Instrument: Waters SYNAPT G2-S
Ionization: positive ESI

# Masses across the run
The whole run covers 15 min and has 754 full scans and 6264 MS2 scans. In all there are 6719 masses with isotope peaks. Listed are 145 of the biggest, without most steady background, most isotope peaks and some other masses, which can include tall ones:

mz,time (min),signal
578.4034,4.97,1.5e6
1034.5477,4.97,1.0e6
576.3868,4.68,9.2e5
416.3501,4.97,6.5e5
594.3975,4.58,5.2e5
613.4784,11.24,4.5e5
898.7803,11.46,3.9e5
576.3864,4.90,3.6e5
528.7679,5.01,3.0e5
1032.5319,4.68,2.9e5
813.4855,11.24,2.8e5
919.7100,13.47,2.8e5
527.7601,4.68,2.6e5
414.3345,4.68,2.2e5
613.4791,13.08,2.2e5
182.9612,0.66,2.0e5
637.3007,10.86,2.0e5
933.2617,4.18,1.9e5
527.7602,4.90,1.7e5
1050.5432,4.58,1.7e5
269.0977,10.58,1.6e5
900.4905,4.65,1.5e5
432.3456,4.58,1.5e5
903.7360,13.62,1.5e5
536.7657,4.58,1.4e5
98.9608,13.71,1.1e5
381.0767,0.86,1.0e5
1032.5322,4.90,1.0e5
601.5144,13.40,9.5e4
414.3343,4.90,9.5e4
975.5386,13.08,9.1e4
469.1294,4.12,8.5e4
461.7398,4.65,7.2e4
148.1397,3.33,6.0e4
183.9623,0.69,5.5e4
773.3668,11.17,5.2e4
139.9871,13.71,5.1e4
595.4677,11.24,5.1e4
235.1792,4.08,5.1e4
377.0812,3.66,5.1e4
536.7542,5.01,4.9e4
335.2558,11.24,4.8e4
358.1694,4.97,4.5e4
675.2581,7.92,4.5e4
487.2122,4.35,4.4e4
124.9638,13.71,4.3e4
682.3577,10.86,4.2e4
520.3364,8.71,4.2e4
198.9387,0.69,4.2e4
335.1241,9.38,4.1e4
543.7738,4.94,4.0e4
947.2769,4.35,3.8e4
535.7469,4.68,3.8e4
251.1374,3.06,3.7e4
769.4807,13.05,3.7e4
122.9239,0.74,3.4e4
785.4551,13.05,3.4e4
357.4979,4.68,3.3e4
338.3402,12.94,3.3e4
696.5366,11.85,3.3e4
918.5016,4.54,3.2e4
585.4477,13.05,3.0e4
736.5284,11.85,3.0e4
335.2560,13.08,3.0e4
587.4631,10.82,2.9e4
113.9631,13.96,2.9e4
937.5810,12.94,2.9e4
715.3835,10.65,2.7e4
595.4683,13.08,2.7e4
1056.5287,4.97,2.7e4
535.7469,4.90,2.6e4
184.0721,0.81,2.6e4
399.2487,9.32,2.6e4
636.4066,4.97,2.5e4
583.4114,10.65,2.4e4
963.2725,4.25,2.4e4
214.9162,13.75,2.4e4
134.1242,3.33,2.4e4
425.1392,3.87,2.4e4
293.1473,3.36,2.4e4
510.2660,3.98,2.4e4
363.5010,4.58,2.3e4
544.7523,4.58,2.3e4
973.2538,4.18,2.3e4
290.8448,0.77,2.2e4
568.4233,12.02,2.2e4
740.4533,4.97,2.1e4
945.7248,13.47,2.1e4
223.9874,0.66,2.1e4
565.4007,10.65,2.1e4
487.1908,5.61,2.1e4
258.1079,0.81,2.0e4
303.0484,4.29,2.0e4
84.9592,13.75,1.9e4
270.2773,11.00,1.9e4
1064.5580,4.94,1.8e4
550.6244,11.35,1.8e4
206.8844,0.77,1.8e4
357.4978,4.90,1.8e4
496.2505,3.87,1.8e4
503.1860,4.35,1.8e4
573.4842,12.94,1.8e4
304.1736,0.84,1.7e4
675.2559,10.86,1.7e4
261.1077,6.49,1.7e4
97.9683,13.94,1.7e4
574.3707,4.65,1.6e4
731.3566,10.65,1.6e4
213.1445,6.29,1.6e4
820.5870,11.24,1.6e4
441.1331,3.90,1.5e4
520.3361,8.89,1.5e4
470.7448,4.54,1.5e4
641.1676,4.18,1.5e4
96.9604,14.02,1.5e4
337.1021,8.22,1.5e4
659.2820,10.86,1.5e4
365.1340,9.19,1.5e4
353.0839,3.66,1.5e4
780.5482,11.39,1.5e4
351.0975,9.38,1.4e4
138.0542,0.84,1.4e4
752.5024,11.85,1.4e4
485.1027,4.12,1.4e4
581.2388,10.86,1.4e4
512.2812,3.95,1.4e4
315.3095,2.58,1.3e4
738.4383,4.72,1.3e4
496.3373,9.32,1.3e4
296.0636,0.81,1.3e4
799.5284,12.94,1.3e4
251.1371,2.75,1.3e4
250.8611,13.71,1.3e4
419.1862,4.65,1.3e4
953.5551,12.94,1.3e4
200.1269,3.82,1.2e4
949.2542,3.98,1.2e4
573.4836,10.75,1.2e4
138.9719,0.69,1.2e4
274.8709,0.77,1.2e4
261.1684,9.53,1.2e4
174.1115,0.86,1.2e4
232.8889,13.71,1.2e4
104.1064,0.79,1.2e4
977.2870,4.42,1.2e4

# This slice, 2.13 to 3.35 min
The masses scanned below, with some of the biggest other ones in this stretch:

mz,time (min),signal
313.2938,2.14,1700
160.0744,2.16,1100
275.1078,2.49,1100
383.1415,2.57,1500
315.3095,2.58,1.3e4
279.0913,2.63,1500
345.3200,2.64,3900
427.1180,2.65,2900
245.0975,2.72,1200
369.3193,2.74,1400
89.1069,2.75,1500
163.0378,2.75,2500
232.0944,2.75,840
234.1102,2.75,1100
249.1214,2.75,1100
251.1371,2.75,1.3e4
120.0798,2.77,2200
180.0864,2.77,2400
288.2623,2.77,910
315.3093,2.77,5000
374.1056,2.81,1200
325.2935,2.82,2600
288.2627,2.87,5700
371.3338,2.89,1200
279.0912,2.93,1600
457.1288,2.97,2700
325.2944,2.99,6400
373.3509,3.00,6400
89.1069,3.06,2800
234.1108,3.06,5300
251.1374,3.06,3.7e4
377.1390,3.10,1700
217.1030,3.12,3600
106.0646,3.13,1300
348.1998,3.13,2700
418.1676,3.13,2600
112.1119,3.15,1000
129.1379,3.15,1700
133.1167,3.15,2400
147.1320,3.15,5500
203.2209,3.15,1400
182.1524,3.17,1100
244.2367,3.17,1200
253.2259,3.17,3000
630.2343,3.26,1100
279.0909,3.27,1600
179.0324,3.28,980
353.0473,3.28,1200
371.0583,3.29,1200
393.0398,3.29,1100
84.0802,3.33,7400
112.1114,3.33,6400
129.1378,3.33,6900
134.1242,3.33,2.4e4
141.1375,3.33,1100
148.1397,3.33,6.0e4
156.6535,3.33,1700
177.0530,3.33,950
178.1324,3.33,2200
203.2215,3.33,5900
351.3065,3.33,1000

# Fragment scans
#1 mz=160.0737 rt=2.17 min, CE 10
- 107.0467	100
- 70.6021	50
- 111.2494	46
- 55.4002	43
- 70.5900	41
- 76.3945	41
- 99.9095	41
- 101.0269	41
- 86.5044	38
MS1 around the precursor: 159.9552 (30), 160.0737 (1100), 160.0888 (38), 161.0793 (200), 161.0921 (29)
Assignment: The ion is C10H10NO+. This scan alone may not settle the call. Some main peaks are unassigned, so the spectrum may be mixed.

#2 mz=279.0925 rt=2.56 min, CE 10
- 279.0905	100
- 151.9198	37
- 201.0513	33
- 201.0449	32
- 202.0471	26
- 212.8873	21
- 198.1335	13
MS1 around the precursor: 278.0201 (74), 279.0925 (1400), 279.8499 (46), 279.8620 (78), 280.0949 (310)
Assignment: Tentative composition C18H16OP+.

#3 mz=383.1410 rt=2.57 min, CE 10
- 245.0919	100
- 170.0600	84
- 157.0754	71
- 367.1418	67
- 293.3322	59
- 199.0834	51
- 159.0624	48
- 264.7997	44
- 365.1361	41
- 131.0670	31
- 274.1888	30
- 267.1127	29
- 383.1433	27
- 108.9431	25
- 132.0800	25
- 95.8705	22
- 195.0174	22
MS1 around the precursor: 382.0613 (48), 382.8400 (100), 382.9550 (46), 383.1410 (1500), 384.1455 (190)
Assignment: Formula: undetermined. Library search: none.

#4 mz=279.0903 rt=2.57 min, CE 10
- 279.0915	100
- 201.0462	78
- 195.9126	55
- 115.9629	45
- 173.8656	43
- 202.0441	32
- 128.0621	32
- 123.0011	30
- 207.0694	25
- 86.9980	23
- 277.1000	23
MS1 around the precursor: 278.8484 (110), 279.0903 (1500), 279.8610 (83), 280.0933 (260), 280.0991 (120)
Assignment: [M+H]+ of C18H15OP; best candidate, uncertain: Triphenylphosphine oxide, O=P(c1ccccc1)(c1ccccc1)c1ccccc1. Some main peaks are unassigned, so the spectrum may be mixed.

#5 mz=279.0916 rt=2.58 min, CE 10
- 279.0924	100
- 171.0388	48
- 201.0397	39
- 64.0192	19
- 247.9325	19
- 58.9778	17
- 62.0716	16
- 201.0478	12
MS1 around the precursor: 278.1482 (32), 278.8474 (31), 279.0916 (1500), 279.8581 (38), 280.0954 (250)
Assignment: The ion is C18H16OP+. This scan alone may not settle the call. Some main peaks are unassigned, so the spectrum may be mixed.

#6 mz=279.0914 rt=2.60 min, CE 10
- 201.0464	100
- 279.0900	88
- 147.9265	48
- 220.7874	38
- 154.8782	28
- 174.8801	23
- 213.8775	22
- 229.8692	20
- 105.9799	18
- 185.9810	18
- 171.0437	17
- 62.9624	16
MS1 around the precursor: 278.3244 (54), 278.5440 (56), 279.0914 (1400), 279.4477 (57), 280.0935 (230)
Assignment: [M+H]+ of C18H15OP; best candidate, uncertain: Triphenylphosphine oxide, O=P(c1ccccc1)(c1ccccc1)c1ccccc1. Some main peaks are unassigned, so the spectrum may be mixed.

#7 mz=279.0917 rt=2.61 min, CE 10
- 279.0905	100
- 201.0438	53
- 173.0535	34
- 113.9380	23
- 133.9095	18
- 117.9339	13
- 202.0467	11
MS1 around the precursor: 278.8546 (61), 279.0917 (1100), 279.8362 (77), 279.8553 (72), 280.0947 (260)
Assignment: Tentative composition C18H16OP+. This scan alone may not settle the call. Some main peaks are unassigned, so the spectrum may be mixed.

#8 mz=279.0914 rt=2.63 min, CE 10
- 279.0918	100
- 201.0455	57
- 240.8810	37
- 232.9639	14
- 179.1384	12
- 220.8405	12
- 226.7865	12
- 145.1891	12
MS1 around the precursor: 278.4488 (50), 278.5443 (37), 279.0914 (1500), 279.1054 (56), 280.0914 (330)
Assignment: [M+H]+ of C18H15OP; best candidate, uncertain: Triphenylphosphine oxide, O=P(c1ccccc1)(c1ccccc1)c1ccccc1.

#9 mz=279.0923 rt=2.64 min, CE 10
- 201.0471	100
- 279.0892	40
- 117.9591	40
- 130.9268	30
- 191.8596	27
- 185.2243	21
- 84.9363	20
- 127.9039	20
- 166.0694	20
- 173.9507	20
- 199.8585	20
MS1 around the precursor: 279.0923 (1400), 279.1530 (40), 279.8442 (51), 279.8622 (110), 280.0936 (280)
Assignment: Tentative composition C18H16OP+. Some main peaks are unassigned, so the spectrum may be mixed.

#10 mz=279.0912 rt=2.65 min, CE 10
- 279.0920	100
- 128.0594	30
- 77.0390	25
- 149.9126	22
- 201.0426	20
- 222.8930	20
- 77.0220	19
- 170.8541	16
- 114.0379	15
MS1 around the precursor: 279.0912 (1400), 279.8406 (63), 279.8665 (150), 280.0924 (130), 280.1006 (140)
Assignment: The ion is C18H16OP+. This scan alone may not settle the call.

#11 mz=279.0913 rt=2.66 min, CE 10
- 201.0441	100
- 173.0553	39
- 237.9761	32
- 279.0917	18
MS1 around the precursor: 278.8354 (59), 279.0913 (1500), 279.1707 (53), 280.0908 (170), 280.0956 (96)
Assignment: Tentative composition C18H16OP+. This scan alone may not settle the call. Some main peaks are unassigned, so the spectrum may be mixed.

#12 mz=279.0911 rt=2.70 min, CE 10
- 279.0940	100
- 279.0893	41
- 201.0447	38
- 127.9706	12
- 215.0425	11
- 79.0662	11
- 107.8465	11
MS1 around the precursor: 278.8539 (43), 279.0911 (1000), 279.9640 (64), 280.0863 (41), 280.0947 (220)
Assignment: Tentatively Triphenylphosphine oxide, O=P(c1ccccc1)(c1ccccc1)c1ccccc1 or a related isomer (C18H15OP, [M+H]+).

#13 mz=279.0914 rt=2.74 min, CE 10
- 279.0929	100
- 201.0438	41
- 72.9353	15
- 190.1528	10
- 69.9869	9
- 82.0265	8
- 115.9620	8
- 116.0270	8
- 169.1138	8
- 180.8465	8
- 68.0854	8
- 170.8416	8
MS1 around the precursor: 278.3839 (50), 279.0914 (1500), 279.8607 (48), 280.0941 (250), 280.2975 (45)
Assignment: The ion is C18H16OP+. This scan alone may not settle the call.

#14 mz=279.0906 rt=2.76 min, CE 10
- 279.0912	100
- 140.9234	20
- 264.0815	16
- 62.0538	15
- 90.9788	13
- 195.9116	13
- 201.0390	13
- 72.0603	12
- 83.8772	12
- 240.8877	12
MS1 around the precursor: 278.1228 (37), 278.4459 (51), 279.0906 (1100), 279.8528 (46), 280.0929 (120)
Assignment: Tentative composition C18H16OP+. This scan alone may not settle the call. Some main peaks are unassigned, so the spectrum may be mixed.

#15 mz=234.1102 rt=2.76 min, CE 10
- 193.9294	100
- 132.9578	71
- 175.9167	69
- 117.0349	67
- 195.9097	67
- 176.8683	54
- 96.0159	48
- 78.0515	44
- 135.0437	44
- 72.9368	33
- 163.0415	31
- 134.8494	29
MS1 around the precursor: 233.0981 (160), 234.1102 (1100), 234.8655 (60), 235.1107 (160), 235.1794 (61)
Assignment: Tentative composition C13H16NO3+. This ion alone may not settle the call. Some main peaks are unassigned, so the spectrum may be mixed.

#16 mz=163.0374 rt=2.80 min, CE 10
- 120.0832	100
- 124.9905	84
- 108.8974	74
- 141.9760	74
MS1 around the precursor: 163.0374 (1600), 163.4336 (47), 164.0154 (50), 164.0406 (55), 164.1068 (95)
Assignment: Tentative composition C9H7O3+. This scan alone may not settle the call. Some main peaks are unassigned, so the spectrum may be mixed.

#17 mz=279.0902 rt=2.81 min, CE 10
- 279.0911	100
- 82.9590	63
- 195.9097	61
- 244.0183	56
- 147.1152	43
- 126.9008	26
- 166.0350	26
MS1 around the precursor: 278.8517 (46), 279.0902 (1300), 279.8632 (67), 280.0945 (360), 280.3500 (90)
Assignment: Tentative composition C18H16OP+. This scan alone may not settle the call. Some main peaks are unassigned, so the spectrum may be mixed.

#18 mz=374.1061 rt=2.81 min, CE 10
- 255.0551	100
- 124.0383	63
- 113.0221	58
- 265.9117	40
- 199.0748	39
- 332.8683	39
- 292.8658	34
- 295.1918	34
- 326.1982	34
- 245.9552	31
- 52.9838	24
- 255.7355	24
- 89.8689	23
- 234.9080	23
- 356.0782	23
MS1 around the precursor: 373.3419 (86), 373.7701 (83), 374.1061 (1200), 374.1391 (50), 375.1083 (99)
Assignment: Formula: undetermined. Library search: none.

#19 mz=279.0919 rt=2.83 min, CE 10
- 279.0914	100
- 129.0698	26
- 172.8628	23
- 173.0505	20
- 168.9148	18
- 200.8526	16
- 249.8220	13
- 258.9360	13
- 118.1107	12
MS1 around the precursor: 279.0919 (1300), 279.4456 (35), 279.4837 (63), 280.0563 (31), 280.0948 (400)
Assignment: Tentative composition C18H16OP+. This scan alone may not settle the call.

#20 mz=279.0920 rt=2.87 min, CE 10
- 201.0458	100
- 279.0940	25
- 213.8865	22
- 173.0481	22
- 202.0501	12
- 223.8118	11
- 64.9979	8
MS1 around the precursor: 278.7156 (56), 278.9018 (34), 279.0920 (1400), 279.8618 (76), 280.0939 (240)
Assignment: Tentatively Triphenylphosphine oxide, O=P(c1ccccc1)(c1ccccc1)c1ccccc1 or a related isomer (C18H15OP, [M+H]+). Estimated probability 0.54.
Possible structures for C18H15OP [M+H]+ (probability):
- Triphenylphosphine oxide, O=P(c1ccccc1)(c1ccccc1)c1ccccc1: 0.36
- none of these: 0.64
Fragment ions:
- 201.0458 = C12H10OP+ (C6H6 lost)
- 279.0940 = C18H16OP+ precursor

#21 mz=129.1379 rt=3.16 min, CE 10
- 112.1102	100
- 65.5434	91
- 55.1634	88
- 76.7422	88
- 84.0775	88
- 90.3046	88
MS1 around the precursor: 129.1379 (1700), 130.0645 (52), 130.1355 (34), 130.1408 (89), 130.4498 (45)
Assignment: Tentative composition C7H17N2+. This scan alone may not settle the call. Some main peaks are unassigned, so the spectrum may be mixed.

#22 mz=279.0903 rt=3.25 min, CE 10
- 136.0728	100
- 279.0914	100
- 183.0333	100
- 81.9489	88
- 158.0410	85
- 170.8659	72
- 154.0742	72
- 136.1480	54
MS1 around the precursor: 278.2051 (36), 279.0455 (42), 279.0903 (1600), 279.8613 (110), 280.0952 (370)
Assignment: Tentative composition C18H16OP+. This scan alone may not settle the call. Some main peaks are unassigned, so the spectrum may be mixed.

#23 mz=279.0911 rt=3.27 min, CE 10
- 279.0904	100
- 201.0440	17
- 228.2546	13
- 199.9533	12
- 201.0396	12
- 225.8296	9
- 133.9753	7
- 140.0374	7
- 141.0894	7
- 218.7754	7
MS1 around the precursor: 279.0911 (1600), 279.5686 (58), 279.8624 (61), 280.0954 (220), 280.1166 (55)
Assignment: Tentative composition C18H16OP+.

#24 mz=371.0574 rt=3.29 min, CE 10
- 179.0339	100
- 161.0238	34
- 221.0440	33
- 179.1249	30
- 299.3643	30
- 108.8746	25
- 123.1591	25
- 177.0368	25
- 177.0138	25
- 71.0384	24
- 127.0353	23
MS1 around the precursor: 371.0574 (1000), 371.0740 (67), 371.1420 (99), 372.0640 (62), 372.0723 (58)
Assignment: Tentative composition C15H15O11+. This ion alone may not settle the call. Some main peaks are unassigned, so the spectrum may be mixed.

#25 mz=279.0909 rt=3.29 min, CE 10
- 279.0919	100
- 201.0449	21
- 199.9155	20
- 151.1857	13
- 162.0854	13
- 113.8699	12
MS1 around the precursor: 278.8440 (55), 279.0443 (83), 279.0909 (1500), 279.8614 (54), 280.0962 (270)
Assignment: Tentatively Triphenylphosphine oxide, O=P(c1ccccc1)(c1ccccc1)c1ccccc1 or a related isomer (C18H15OP, [M+H]+).

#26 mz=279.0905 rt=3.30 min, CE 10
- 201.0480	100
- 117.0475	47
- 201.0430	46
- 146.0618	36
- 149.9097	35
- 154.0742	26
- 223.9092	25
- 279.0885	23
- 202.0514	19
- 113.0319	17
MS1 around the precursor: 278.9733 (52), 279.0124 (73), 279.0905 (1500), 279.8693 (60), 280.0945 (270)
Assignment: Tentative composition C18H16OP+. This scan alone may not settle the call. Some main peaks are unassigned, so the spectrum may be mixed.

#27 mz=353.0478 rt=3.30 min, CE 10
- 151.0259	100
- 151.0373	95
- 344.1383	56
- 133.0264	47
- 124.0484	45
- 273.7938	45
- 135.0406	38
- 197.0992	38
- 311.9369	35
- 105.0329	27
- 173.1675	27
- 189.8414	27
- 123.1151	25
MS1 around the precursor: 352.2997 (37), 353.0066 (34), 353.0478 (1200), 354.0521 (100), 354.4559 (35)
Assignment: Tentative composition C15H13O10+. This ion alone may not settle the call. Some main peaks are unassigned, so the spectrum may be mixed.

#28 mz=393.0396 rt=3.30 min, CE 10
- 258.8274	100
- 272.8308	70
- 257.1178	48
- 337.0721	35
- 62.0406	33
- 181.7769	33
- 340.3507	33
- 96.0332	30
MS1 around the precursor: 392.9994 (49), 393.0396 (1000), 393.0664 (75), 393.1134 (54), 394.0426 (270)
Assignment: Tentative composition C15H14NaO11+. This ion alone may not settle the call. Some main peaks are unassigned, so the spectrum may be mixed.

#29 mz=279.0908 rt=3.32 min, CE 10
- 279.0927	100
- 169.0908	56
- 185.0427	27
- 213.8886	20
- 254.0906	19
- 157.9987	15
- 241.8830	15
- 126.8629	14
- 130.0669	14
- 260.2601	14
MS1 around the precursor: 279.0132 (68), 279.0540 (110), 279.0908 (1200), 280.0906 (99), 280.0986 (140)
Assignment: Tentative composition C18H16OP+. This scan alone may not settle the call. Some main peaks are unassigned, so the spectrum may be mixed.

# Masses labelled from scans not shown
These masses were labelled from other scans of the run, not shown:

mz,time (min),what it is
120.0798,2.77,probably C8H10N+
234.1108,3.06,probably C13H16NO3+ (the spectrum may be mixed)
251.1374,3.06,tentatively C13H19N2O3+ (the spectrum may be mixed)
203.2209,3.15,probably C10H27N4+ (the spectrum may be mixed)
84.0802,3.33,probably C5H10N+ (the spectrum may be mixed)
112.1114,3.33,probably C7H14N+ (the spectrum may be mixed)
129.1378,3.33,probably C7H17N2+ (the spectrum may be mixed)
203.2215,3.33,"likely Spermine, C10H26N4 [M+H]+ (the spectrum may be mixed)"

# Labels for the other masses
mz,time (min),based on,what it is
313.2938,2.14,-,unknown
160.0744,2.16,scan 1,probably C10H10NO+ (the spectrum may be mixed)
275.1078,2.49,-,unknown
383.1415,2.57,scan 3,unknown
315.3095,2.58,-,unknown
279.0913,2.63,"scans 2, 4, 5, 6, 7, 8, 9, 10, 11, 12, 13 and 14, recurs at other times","tentatively Triphenylphosphine oxide, C18H15OP [M+H]+ (the spectrum may be mixed), usually a lab contaminant (perhaps background, or a peak's tail)"
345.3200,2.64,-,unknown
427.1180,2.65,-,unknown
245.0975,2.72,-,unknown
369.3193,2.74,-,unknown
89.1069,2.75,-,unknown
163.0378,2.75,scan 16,tentatively C9H7O3+ (the spectrum may be mixed)
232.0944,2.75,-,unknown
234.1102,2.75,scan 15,tentatively C13H16NO3+ (the spectrum may be mixed)
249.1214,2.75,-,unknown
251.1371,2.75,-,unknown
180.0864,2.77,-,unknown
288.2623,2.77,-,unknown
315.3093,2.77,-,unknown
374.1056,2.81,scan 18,unknown
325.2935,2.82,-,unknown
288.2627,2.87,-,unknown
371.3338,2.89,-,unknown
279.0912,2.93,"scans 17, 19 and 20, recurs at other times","tentatively Triphenylphosphine oxide or an isomer, C18H15OP [M+H]+, usually a lab contaminant (perhaps background, or a peak's tail)"
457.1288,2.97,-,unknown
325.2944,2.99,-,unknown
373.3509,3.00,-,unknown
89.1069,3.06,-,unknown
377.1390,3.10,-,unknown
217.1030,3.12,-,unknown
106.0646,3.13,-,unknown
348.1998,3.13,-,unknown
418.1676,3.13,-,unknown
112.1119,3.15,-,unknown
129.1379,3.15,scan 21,tentatively C7H17N2+ (the spectrum may be mixed)
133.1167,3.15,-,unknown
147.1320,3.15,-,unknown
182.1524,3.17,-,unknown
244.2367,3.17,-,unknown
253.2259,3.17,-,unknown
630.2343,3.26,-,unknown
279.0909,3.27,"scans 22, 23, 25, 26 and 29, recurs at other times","tentatively Triphenylphosphine oxide or an isomer, C18H15OP [M+H]+, usually a lab contaminant (perhaps background, or a peak's tail)"
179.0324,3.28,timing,probably an in-source fragment of the molecule that gives 371.0583 (tentatively C15H15O11+)
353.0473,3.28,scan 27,tentatively C15H13O10+ (the spectrum may be mixed)
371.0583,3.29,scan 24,tentatively C15H15O11+ (the spectrum may be mixed)
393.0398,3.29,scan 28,tentatively C15H14NaO11+ (the spectrum may be mixed)
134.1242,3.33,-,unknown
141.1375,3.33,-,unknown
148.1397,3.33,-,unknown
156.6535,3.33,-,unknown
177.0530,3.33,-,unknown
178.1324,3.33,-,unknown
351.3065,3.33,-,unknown